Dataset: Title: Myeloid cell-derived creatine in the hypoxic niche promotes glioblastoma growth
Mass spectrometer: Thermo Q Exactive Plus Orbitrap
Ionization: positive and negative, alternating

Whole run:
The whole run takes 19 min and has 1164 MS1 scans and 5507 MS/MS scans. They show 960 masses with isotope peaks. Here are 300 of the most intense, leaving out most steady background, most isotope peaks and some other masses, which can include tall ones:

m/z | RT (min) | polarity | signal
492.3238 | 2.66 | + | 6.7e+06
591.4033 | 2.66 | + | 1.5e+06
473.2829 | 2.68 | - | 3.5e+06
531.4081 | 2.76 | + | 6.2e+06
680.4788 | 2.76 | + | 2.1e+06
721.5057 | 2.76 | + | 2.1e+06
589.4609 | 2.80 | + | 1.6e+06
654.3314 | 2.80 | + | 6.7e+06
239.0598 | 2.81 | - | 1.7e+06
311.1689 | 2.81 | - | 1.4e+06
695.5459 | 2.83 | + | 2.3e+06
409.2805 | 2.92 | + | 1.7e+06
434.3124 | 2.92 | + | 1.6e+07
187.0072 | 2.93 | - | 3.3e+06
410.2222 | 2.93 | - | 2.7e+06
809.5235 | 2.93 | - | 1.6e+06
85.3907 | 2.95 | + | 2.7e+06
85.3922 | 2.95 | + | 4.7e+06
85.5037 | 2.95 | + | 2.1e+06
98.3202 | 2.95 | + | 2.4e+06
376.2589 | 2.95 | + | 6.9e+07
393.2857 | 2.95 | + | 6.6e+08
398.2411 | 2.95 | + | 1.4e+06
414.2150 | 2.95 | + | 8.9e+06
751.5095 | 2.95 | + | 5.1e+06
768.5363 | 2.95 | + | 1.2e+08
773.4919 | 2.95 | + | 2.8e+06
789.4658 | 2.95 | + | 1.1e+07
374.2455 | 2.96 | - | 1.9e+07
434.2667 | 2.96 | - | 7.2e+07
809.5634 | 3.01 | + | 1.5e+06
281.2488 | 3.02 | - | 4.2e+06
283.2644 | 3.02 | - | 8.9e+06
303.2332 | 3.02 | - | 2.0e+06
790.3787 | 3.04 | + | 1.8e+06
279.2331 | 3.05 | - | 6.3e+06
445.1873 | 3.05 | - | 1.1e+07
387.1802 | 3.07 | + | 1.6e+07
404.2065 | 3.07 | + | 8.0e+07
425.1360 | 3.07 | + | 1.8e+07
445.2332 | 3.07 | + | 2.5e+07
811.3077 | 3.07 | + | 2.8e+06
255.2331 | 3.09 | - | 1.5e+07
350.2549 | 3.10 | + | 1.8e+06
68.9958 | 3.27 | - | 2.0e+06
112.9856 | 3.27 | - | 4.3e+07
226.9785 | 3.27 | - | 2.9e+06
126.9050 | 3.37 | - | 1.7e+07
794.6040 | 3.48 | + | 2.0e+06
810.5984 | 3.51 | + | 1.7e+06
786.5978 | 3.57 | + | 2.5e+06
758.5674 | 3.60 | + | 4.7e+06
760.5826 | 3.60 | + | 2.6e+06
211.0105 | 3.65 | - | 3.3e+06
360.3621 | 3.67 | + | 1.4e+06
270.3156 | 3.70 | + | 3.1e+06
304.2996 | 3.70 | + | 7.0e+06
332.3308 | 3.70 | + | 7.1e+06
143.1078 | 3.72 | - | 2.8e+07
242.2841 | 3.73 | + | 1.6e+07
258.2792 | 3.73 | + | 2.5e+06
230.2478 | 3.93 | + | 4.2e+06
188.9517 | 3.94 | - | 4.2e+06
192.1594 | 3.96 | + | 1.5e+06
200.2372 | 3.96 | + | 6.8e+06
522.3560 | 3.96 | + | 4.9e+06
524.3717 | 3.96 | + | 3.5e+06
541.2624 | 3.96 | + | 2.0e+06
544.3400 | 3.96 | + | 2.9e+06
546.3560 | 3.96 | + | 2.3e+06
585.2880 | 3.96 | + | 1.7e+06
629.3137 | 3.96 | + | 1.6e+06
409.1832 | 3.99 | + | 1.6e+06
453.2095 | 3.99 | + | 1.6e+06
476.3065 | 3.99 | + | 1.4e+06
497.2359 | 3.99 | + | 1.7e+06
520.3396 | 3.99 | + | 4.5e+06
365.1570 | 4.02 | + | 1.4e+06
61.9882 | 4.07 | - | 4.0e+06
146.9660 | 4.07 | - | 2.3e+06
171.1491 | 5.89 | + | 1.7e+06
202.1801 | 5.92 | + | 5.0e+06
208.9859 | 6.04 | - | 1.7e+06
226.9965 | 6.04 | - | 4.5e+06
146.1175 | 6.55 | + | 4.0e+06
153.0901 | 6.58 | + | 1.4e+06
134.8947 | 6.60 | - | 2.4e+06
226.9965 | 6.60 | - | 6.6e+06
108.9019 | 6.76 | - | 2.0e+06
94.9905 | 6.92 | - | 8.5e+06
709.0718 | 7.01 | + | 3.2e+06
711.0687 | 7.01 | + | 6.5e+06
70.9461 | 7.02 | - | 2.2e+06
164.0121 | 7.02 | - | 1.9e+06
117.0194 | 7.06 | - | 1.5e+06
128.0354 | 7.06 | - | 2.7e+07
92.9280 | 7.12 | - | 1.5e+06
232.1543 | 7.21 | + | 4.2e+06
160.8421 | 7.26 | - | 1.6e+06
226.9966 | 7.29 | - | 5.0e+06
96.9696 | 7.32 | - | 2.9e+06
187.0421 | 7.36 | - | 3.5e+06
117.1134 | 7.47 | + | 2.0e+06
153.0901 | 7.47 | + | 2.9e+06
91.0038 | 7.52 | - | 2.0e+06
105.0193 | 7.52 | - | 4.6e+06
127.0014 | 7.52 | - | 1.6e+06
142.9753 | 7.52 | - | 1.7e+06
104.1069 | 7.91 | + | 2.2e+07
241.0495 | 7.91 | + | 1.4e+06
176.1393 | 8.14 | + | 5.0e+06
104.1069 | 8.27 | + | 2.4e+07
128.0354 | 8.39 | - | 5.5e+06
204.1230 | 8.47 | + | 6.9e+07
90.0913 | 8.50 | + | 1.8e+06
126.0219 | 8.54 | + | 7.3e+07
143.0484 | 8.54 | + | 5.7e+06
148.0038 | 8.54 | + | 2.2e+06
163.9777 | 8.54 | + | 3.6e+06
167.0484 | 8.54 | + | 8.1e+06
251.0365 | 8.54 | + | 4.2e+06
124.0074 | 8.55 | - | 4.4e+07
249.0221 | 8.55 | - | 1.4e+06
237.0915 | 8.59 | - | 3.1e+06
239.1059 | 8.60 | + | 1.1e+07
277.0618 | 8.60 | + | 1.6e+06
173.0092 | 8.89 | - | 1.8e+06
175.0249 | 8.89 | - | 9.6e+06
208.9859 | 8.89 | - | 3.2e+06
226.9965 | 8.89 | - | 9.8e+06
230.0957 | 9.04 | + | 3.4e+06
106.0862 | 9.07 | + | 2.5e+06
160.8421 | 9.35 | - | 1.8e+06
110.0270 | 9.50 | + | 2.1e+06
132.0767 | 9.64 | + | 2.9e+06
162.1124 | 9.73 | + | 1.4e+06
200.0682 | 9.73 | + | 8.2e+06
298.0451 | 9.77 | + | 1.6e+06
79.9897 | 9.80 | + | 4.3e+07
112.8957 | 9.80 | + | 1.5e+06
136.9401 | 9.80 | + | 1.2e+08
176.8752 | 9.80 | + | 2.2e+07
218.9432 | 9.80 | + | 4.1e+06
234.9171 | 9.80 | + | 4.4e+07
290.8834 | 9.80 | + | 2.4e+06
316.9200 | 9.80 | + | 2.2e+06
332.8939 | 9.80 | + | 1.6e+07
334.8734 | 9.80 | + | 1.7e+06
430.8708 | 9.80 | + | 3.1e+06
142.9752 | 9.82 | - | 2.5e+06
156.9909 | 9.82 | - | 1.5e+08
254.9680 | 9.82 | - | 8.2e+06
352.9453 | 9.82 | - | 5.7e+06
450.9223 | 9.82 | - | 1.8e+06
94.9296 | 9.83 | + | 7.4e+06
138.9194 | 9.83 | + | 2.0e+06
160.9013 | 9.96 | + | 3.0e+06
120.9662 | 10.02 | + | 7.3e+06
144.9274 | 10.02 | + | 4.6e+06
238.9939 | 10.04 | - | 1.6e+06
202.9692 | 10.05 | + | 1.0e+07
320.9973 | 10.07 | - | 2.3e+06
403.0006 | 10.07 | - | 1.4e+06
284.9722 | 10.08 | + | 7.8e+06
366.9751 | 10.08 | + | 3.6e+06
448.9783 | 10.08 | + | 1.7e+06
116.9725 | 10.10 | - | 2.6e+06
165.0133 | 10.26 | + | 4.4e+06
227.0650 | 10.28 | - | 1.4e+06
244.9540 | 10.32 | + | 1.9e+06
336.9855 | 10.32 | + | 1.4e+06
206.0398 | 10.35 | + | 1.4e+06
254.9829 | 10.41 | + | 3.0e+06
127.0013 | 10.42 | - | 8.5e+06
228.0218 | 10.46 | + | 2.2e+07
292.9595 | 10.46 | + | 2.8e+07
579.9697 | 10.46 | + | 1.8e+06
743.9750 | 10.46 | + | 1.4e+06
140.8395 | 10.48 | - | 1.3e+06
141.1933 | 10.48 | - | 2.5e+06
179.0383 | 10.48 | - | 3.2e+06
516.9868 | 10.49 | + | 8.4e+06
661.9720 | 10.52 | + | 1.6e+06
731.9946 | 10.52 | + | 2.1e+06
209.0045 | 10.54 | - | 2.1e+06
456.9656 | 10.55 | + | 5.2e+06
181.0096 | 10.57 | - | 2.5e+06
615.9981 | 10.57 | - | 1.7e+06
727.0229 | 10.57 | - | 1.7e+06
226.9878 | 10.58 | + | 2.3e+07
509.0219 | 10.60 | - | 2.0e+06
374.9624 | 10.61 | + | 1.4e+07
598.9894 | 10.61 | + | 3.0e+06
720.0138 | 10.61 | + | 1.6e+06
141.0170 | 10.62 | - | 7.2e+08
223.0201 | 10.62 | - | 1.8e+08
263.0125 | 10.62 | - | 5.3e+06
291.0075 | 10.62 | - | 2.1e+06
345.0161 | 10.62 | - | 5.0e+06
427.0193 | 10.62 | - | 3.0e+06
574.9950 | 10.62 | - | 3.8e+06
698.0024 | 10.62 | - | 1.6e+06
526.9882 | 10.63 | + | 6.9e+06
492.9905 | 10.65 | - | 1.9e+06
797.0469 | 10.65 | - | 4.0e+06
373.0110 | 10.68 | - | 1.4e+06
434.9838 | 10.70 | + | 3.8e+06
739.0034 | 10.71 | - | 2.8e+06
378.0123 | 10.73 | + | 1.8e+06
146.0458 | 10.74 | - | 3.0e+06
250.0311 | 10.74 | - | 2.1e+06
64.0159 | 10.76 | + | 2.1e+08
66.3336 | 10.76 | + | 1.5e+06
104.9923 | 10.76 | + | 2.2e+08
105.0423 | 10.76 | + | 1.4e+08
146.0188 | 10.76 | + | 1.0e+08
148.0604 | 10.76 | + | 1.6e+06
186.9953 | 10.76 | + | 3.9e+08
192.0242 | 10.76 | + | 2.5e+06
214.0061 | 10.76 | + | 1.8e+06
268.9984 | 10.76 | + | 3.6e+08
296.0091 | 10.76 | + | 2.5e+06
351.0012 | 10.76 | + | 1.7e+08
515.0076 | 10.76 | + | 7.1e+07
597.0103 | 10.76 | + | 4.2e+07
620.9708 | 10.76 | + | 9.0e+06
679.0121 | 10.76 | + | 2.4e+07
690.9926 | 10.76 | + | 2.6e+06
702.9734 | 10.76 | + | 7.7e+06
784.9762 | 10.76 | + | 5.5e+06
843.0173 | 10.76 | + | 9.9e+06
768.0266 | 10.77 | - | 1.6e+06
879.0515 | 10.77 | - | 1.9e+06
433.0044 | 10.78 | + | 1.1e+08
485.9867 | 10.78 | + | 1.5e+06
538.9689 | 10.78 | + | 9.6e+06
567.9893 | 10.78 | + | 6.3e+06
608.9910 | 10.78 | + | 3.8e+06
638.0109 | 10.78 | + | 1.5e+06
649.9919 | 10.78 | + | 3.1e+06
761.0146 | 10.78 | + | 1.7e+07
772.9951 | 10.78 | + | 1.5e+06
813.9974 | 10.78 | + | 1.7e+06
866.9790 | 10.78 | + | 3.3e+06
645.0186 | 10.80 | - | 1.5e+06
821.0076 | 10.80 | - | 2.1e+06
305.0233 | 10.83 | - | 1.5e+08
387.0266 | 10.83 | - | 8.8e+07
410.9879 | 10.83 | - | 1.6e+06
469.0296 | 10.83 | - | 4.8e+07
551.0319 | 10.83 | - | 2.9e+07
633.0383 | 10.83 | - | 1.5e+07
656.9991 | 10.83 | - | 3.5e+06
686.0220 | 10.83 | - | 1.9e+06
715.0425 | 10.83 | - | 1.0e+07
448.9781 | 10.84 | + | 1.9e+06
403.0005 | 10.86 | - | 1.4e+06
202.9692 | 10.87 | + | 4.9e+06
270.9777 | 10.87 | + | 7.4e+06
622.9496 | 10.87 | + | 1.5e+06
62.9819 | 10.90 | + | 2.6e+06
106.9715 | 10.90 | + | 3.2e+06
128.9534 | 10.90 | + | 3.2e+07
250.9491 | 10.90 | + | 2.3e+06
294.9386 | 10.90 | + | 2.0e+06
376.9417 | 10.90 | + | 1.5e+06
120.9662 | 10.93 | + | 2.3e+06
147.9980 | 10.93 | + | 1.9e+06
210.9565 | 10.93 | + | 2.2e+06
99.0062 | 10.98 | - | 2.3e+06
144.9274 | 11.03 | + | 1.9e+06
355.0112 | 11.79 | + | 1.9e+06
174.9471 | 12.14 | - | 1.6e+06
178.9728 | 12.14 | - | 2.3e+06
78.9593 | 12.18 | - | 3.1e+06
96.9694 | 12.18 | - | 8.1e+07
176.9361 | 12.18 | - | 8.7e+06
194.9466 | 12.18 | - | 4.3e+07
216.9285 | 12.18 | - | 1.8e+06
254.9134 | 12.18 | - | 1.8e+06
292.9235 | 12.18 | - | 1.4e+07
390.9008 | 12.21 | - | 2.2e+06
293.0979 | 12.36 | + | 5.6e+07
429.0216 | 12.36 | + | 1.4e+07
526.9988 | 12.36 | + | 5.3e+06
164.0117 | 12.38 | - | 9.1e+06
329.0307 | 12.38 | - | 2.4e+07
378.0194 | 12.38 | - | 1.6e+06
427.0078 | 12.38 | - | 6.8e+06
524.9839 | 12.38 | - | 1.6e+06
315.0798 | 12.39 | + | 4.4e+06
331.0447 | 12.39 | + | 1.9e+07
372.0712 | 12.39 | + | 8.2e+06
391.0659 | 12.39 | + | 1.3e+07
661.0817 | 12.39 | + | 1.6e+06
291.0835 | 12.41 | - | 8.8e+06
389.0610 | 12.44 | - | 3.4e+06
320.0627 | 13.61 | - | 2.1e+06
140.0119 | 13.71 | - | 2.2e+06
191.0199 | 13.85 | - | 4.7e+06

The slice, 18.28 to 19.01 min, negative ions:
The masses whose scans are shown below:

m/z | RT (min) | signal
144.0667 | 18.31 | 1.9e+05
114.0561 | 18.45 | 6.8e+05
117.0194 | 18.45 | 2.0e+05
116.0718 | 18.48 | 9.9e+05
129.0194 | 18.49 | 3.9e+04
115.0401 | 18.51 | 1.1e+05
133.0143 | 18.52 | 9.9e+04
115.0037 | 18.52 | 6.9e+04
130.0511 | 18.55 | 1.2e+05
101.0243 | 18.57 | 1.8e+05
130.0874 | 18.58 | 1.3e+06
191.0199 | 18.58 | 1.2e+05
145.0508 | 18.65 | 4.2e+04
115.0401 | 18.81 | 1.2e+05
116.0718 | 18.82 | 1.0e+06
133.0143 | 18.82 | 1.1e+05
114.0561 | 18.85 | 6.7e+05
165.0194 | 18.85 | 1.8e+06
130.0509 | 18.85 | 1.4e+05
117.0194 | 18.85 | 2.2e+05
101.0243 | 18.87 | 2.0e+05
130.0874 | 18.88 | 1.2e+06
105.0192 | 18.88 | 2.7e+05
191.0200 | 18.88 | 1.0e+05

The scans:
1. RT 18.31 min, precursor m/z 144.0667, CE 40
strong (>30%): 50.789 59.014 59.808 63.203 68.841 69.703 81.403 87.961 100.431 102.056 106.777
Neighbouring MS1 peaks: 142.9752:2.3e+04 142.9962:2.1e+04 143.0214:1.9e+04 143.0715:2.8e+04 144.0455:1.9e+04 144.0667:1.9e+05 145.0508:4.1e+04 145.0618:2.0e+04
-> Ion C6H10NO3-, likely [M-H]- of C6H11NO3; structure open. Some main peaks are unassigned, so the spectrum may be mixed.

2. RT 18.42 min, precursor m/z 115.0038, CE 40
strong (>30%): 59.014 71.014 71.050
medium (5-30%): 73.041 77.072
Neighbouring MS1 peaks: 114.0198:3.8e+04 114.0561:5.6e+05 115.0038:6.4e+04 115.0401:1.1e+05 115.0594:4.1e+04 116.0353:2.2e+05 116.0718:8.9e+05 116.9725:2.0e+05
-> Neutral losses: CO2 to 71.014. By mass alone: 71.014 C3H3O2-, 59.014 C2H3O2-. Formula: undetermined. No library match. The spectrum may be mixed.

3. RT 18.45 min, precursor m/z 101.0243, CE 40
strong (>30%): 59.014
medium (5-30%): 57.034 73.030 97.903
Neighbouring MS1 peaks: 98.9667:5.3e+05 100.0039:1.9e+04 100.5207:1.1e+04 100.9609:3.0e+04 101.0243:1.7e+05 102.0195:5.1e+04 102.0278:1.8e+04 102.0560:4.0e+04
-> Ion C4H5O3-, likely [M-H]- of C4H6O3; structure open.
Structure candidates for C4H6O3 [M-H]-, most likely first: Acetic anhydride, CC(=O)OC(C)=O (20%); 3,4-dihydroxybut-3-en-2-one, CC(=O)C(O)=CO (17%); Methyl pyruvate, COC(=O)C(C)=O (4%); something else (59%)
Peak assignments: 73.030 C3H5O2- (loss of CO); 59.014 C2H3O2- (loss of C2H2O); 57.034 C3H5O- (loss of CO2)

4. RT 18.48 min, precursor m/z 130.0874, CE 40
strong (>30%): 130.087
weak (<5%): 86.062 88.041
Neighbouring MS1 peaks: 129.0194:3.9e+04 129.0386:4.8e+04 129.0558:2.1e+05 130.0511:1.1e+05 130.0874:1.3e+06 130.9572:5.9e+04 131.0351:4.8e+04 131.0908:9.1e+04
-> Ion formula C6H12NO2-; adduct and structure open. Class: Carboxylic acids and derivatives.
Peak assignments: 130.087 C6H12NO2- (precursor); 88.041 C3H6NO2- (loss of C3H6); 86.062 C4H8NO- (loss of C2H4O)

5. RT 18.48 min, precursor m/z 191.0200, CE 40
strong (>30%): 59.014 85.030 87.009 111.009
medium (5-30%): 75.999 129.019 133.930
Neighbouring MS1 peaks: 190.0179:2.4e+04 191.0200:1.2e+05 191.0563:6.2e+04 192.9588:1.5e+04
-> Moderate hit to Citric acid, O=C(O)CC(O)(CC(=O)O)C(=O)O; C6H8O7 as [M-H]-. The formula is firmer than the structure.
Peak assignments: 129.019 C5H5O4- (loss of CH2O3); 111.009 C5H3O3- (loss of CH4O4); 87.009 C3H3O3- (loss of C3H4O4); 85.030 C4H5O2- (loss of C2H2O5); 59.014 C2H3O2- (loss of C4H4O5)

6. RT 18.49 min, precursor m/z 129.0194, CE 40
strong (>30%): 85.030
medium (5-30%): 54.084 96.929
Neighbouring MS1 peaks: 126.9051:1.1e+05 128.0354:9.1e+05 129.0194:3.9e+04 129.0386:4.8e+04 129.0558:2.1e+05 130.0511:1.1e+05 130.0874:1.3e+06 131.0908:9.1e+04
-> Ion C5H5O4-, likely [M-H]- of C5H6O4; structure open.
Peak assignments: 85.030 C4H5O2- (loss of CO2)

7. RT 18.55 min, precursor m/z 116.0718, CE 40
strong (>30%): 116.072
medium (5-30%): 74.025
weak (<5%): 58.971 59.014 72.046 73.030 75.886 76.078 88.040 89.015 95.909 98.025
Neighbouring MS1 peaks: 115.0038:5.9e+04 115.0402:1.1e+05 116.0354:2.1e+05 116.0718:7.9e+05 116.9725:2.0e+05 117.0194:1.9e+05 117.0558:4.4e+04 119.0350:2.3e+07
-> Ion formula C5H10NO2-; adduct and structure open.
Peak assignments: 116.072 C5H10NO2- (precursor); 88.040 C3H6NO2- (loss of C2H4); 74.025 C2H4NO2- (loss of C3H6); 73.030 C3H5O2- (loss of C2H5N); 72.046 C3H6NO- (loss of C2H4O); 59.014 C2H3O2- (loss of C3H7N)

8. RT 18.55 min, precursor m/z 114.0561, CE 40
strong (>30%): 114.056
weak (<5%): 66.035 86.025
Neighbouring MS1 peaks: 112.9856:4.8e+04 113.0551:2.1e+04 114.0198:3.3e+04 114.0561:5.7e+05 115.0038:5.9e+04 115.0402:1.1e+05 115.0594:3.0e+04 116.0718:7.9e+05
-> [M-H]- of C5H9NO2: Proline, O=C(O)C1CCCN1, or an isomer much like it. Class: Carboxylic acids and derivatives.
Structure candidates for C5H9NO2 [M-H]-, most likely first: Proline, O=C(O)C1CCCN1 (48%); something else (52%)
Peak assignments: 114.056 C5H8NO2- (precursor); 86.025 C3H4NO2- (loss of C2H4); 66.035 C4H4N- (loss of CH4O2)

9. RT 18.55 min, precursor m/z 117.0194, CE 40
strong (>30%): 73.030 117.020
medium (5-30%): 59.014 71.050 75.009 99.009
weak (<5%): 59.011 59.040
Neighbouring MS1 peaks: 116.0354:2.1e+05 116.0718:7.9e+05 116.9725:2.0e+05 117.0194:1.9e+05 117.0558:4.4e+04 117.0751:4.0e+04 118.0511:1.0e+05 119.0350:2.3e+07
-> Ion formula C4H5O4-; adduct and structure open.
Peak assignments: 117.020 C4H5O4- (precursor); 99.009 C4H3O3- (loss of H2O); 75.009 C2H3O3- (loss of C2H2O); 73.030 C3H5O2- (loss of CO2); 59.014 C2H3O2- (loss of C2H2O2)

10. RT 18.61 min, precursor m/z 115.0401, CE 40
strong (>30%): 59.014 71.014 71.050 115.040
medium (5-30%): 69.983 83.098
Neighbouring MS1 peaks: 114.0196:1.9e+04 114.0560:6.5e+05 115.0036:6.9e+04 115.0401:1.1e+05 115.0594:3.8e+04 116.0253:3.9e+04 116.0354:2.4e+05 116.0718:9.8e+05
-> Ion C5H7O3-, likely [M-H]- of C5H8O3; structure open.
Structure candidates for C5H8O3 [M-H]-, most likely first: 5-oxopentanoate, O=CCCCC(=O)O (34%); 4-methyloxetane-2-carboxylic acid, CC1CC(C(=O)O)O1 (8%); 4-hydroxy-2-oxopentanal, CC(O)CC(=O)C=O (in silico) (3%); something else (55%)
Peak assignments: 115.040 C5H7O3- (precursor); 71.050 C4H7O- (loss of CO2); 71.014 C3H3O2- (loss of C2H4O); 59.014 C2H3O2- (loss of C3H4O)

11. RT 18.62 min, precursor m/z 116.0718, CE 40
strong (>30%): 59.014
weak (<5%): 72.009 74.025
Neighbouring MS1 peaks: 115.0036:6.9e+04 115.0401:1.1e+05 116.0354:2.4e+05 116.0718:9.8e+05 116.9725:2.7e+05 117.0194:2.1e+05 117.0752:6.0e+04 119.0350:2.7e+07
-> Ion formula C5H10NO2-; adduct and structure open.
Peak assignments: 59.014 C2H3O2- (loss of C3H7N)

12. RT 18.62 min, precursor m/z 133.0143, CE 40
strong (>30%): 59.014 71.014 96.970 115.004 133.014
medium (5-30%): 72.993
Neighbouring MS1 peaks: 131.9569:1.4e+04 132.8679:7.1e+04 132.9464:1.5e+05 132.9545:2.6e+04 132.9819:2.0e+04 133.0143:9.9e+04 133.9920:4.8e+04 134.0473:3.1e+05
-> Ion formula C4H5O5-; adduct and structure open.
Peak assignments: 133.014 C4H5O5- (precursor); 115.004 C4H3O4- (loss of H2O); 72.993 C2HO3- (loss of C2H4O2); 71.014 C3H3O2- (loss of CH2O3); 59.014 C2H3O2- (loss of C2H2O3)

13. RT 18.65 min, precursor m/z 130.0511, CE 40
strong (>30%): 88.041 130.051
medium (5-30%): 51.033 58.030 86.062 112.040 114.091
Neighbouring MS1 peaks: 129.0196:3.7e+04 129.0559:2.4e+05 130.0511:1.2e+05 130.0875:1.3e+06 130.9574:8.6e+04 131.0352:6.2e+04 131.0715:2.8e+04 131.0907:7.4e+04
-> Ion formula C5H8NO3-; adduct and structure open.
Peak assignments: 130.051 C5H8NO3- (precursor); 112.040 C5H6NO2- (loss of H2O); 88.041 C3H6NO2- (loss of C2H2O); 86.062 C4H8NO- (loss of CO2); 58.030 C2H4NO- (loss of C3H4O2)

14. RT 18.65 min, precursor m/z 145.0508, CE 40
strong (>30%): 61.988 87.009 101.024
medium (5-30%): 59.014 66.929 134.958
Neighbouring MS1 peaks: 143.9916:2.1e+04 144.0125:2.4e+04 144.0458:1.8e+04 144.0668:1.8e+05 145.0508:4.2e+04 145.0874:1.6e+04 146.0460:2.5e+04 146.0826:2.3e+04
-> Best ion formula, uncertain: C6H9O4-. Some main peaks are unassigned, so the spectrum may be mixed.

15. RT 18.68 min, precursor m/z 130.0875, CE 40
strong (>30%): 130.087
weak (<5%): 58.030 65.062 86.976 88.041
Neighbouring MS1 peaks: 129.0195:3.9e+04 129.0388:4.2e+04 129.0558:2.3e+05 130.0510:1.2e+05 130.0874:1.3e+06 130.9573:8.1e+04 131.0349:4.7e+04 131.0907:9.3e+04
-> Ion formula C6H12NO2-; adduct and structure open.
Peak assignments: 130.087 C6H12NO2- (precursor); 88.041 C3H6NO2- (loss of C3H6); 58.030 C2H4NO- (loss of C4H8O)

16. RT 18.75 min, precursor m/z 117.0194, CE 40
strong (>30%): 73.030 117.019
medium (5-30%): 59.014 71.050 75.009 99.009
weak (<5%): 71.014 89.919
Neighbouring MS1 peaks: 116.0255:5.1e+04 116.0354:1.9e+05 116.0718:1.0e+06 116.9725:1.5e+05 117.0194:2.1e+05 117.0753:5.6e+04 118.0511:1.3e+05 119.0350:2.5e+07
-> Ion formula C4H5O4-; adduct and structure open.
Peak assignments: 117.019 C4H5O4- (precursor); 99.009 C4H3O3- (loss of H2O); 75.009 C2H3O3- (loss of C2H2O); 73.030 C3H5O2- (loss of CO2); 71.014 C3H3O2- (loss of CH2O2); 59.014 C2H3O2- (loss of C2H2O2)

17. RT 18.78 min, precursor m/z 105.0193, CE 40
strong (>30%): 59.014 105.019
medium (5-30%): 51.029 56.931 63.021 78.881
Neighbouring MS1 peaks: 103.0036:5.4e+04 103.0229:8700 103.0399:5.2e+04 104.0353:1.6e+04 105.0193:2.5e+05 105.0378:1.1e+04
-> Ion formula C3H5O4-; adduct and structure open.
Peak assignments: 105.019 C3H5O4- (precursor); 59.014 C2H3O2- (loss of CH2O2)

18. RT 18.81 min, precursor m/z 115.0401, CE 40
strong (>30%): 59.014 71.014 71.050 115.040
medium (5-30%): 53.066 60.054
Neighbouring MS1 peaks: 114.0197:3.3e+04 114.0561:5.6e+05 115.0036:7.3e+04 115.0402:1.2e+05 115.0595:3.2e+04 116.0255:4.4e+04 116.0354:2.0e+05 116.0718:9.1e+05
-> Ion C5H7O3-, likely [M-H]- of C5H8O3; structure open.
Structure candidates for C5H8O3 [M-H]-, most likely first: 5-oxopentanoate, O=CCCCC(=O)O (15%); 4-methyloxetane-2-carboxylic acid, CC1CC(C(=O)O)O1 (12%); 4-(1-hydroxyethyl)oxetan-2-one, CC(O)C1CC(=O)O1 (5%); something else (68%)
Peak assignments: 115.040 C5H7O3- (precursor); 71.050 C4H7O- (loss of CO2); 71.014 C3H3O2- (loss of C2H4O); 59.014 C2H3O2- (loss of C3H4O)

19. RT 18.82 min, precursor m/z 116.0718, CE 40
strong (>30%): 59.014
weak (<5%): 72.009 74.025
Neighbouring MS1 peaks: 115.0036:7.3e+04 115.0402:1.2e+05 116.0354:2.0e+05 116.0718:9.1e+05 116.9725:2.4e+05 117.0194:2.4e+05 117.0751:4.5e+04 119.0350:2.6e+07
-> Ion formula C5H10NO2-; adduct and structure open.
Peak assignments: 59.014 C2H3O2- (loss of C3H7N)

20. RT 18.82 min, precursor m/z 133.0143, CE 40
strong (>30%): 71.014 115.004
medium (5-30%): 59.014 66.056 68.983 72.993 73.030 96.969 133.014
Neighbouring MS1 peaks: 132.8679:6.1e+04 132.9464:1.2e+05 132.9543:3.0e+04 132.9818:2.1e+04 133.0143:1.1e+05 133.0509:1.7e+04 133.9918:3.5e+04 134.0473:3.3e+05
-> Ion formula C4H5O5-; adduct and structure open.
Peak assignments: 133.014 C4H5O5- (precursor); 115.004 C4H3O4- (loss of H2O); 72.993 C2HO3- (loss of C2H4O2); 71.014 C3H3O2- (loss of CH2O3); 59.014 C2H3O2- (loss of C2H2O3)

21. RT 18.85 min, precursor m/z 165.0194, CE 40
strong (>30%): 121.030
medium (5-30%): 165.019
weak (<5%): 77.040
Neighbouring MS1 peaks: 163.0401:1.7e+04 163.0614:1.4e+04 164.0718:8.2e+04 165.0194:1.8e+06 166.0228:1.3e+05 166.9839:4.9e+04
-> Ion C8H5O4-, likely [M-H]- of C8H6O4; structure open.
Structure candidates for C8H6O4 [M-H]-, most likely first: Terephthalic acid, O=C(O)c1ccc(C(=O)O)cc1 (48%); something else (52%)
Peak assignments: 165.019 C8H5O4- (precursor); 121.030 C7H5O2- (loss of CO2)

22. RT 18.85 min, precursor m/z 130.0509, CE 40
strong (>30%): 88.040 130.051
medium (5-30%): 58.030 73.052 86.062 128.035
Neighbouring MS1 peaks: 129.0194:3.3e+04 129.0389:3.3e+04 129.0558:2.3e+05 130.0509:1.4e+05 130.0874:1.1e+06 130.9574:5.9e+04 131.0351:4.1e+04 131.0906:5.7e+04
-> Ion formula C5H8NO3-; adduct and structure open. Class: Carboxylic acids and derivatives.
Peak assignments: 130.051 C5H8NO3- (precursor); 88.040 C3H6NO2- (loss of C2H2O); 86.062 C4H8NO- (loss of CO2); 58.030 C2H4NO- (loss of C3H4O2)

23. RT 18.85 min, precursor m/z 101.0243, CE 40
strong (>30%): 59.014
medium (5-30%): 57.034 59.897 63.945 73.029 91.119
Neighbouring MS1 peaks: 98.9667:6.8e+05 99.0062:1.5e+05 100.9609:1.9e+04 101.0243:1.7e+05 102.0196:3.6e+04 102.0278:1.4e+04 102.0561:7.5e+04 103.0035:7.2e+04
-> Ion C4H5O3-, likely [M-H]- of C4H6O3; structure open.
Structure candidates for C4H6O3 [M-H]-, most likely first: Acetic anhydride, CC(=O)OC(C)=O (20%); 3,4-dihydroxybut-3-en-2-one, CC(=O)C(O)=CO (17%); Methyl pyruvate, COC(=O)C(C)=O (4%); something else (59%)
Peak assignments: 73.029 C3H5O2- (loss of CO); 59.014 C2H3O2- (loss of C2H2O); 57.034 C3H5O- (loss of CO2)

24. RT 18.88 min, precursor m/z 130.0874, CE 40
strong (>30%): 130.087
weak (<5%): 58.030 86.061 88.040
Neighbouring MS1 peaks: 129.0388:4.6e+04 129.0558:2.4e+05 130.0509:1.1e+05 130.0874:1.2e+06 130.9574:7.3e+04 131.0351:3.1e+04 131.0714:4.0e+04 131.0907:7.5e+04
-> Ion formula C6H12NO2-; adduct and structure open.
Peak assignments: 130.087 C6H12NO2- (precursor); 88.040 C3H6NO2- (loss of C3H6); 86.061 C4H8NO- (loss of C2H4O); 58.030 C2H4NO- (loss of C4H8O)

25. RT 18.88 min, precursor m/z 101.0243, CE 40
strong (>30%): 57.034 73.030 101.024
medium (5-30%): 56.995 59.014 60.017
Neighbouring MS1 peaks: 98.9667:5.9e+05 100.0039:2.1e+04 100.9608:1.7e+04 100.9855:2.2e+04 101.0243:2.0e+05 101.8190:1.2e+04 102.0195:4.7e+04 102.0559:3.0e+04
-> Ion C4H5O3-, likely [M-H]- of C4H6O3; structure open.
Peak assignments: 101.024 C4H5O3- (precursor); 73.030 C3H5O2- (loss of CO); 59.014 C2H3O2- (loss of C2H2O); 57.034 C3H5O- (loss of CO2)

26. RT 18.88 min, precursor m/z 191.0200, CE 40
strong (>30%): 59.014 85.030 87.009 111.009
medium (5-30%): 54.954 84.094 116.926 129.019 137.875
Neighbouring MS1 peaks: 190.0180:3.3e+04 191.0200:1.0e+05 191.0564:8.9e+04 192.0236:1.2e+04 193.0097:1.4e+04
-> Level 3: C6H8O7 | [M-H]- | Citric acid or isomer | O=C(O)CC(O)(CC(=O)O)C(=O)O. Belongs to Carboxylic acids and derivatives.
Peak assignments: 129.019 C5H5O4- (loss of CH2O3); 111.009 C5H3O3- (loss of CH4O4); 87.009 C3H3O3- (loss of C3H4O4); 85.030 C4H5O2- (loss of C2H2O5); 59.014 C2H3O2- (loss of C4H4O5)

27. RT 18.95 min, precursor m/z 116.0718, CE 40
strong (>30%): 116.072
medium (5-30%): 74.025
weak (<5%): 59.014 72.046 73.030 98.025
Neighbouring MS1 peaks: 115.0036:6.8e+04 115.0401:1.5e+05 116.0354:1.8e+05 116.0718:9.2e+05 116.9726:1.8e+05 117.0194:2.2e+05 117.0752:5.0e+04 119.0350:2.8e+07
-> Ion formula C5H10NO2-; adduct and structure open. Class: Carboxylic acids and derivatives.
Peak assignments: 116.072 C5H10NO2- (precursor); 74.025 C2H4NO2- (loss of C3H6); 73.030 C3H5O2- (loss of C2H5N); 72.046 C3H6NO- (loss of C2H4O); 59.014 C2H3O2- (loss of C3H7N)

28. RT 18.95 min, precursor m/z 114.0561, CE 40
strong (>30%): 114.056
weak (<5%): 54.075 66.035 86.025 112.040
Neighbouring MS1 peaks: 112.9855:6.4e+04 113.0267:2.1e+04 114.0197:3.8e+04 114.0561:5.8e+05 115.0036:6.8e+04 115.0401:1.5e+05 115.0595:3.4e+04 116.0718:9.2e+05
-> Ion C5H8NO2-, likely [M-H]- of C5H9NO2; structure open.
Structure candidates for C5H9NO2 [M-H]-, most likely first: Proline, O=C(O)C1CCCN1 (37%); something else (63%)
Peak assignments: 114.056 C5H8NO2- (precursor); 86.025 C3H4NO2- (loss of C2H4); 66.035 C4H4N- (loss of CH4O2)

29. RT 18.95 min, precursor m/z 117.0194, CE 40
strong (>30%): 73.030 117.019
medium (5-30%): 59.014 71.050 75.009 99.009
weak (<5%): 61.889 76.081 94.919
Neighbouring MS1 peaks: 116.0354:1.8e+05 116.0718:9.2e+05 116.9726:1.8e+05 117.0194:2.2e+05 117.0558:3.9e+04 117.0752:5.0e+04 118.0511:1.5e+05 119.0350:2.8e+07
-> Ion formula C4H5O4-; adduct and structure open.
Peak assignments: 117.019 C4H5O4- (precursor); 99.009 C4H3O3- (loss of H2O); 75.009 C2H3O3- (loss of C2H2O); 73.030 C3H5O2- (loss of CO2); 59.014 C2H3O2- (loss of C2H2O2)

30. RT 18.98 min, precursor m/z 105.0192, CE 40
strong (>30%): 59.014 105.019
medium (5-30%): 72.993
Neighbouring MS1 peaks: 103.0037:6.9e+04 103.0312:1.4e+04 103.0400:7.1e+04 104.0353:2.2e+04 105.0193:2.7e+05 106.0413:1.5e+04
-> Ion formula C3H5O4-; adduct and structure open. Class: Organooxygen compounds.
Peak assignments: 105.019 C3H5O4- (precursor); 72.993 C2HO3- (loss of CH4O); 59.014 C2H3O2- (loss of CH2O2)

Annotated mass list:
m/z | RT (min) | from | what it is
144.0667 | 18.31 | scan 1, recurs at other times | probably C6H11NO3 [M-H]- (the spectrum may be mixed) (perhaps background, or a peak's tail)
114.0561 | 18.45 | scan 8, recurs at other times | Proline or an isomer, C5H9NO2 [M-H]- (perhaps background, or a peak's tail)
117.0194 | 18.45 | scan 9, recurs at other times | C4H5O4- (perhaps background, or a peak's tail)
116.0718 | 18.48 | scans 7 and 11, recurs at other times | C5H10NO2- (perhaps background, or a peak's tail)
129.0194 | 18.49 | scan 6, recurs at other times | probably C5H6O4 [M-H]- (perhaps background, or a peak's tail)
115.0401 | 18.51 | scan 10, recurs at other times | probably C5H8O3 [M-H]- (perhaps background, or a peak's tail)
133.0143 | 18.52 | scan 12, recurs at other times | C4H5O5- (perhaps background, or a peak's tail)
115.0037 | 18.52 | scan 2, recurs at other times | unknown (perhaps background, or a peak's tail)
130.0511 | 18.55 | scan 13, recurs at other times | C5H8NO3- (perhaps background, or a peak's tail)
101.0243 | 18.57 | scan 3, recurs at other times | probably C4H6O3 [M-H]- (perhaps background, or a peak's tail)
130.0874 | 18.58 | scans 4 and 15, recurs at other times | C6H12NO2- (perhaps background, or a peak's tail)
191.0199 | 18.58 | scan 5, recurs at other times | tentatively Citric acid or an isomer, C6H8O7 [M-H]- (perhaps background, or a peak's tail)
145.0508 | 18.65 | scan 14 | tentatively C6H9O4- (the spectrum may be mixed)
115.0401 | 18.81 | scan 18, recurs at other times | probably C5H8O3 [M-H]- (perhaps background, or a peak's tail)
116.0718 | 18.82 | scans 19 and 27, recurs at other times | C5H10NO2- (perhaps background, or a peak's tail)
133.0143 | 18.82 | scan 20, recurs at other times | C4H5O5- (perhaps background, or a peak's tail)
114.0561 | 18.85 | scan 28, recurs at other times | probably C5H9NO2 [M-H]- (perhaps background, or a peak's tail)
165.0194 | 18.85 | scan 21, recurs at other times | probably C8H6O4 [M-H]- (perhaps background, or a peak's tail)
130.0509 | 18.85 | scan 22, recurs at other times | C5H8NO3- (perhaps background, or a peak's tail)
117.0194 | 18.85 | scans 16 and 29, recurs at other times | C4H5O4- (perhaps background, or a peak's tail)
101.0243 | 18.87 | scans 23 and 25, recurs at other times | probably C4H6O3 [M-H]- (perhaps background, or a peak's tail)
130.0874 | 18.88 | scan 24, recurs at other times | C6H12NO2- (perhaps background, or a peak's tail)
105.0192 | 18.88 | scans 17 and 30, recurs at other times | C3H5O4- (perhaps background, or a peak's tail)
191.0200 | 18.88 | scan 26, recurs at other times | tentatively Citric acid or an isomer, C6H8O7 [M-H]- (perhaps background, or a peak's tail)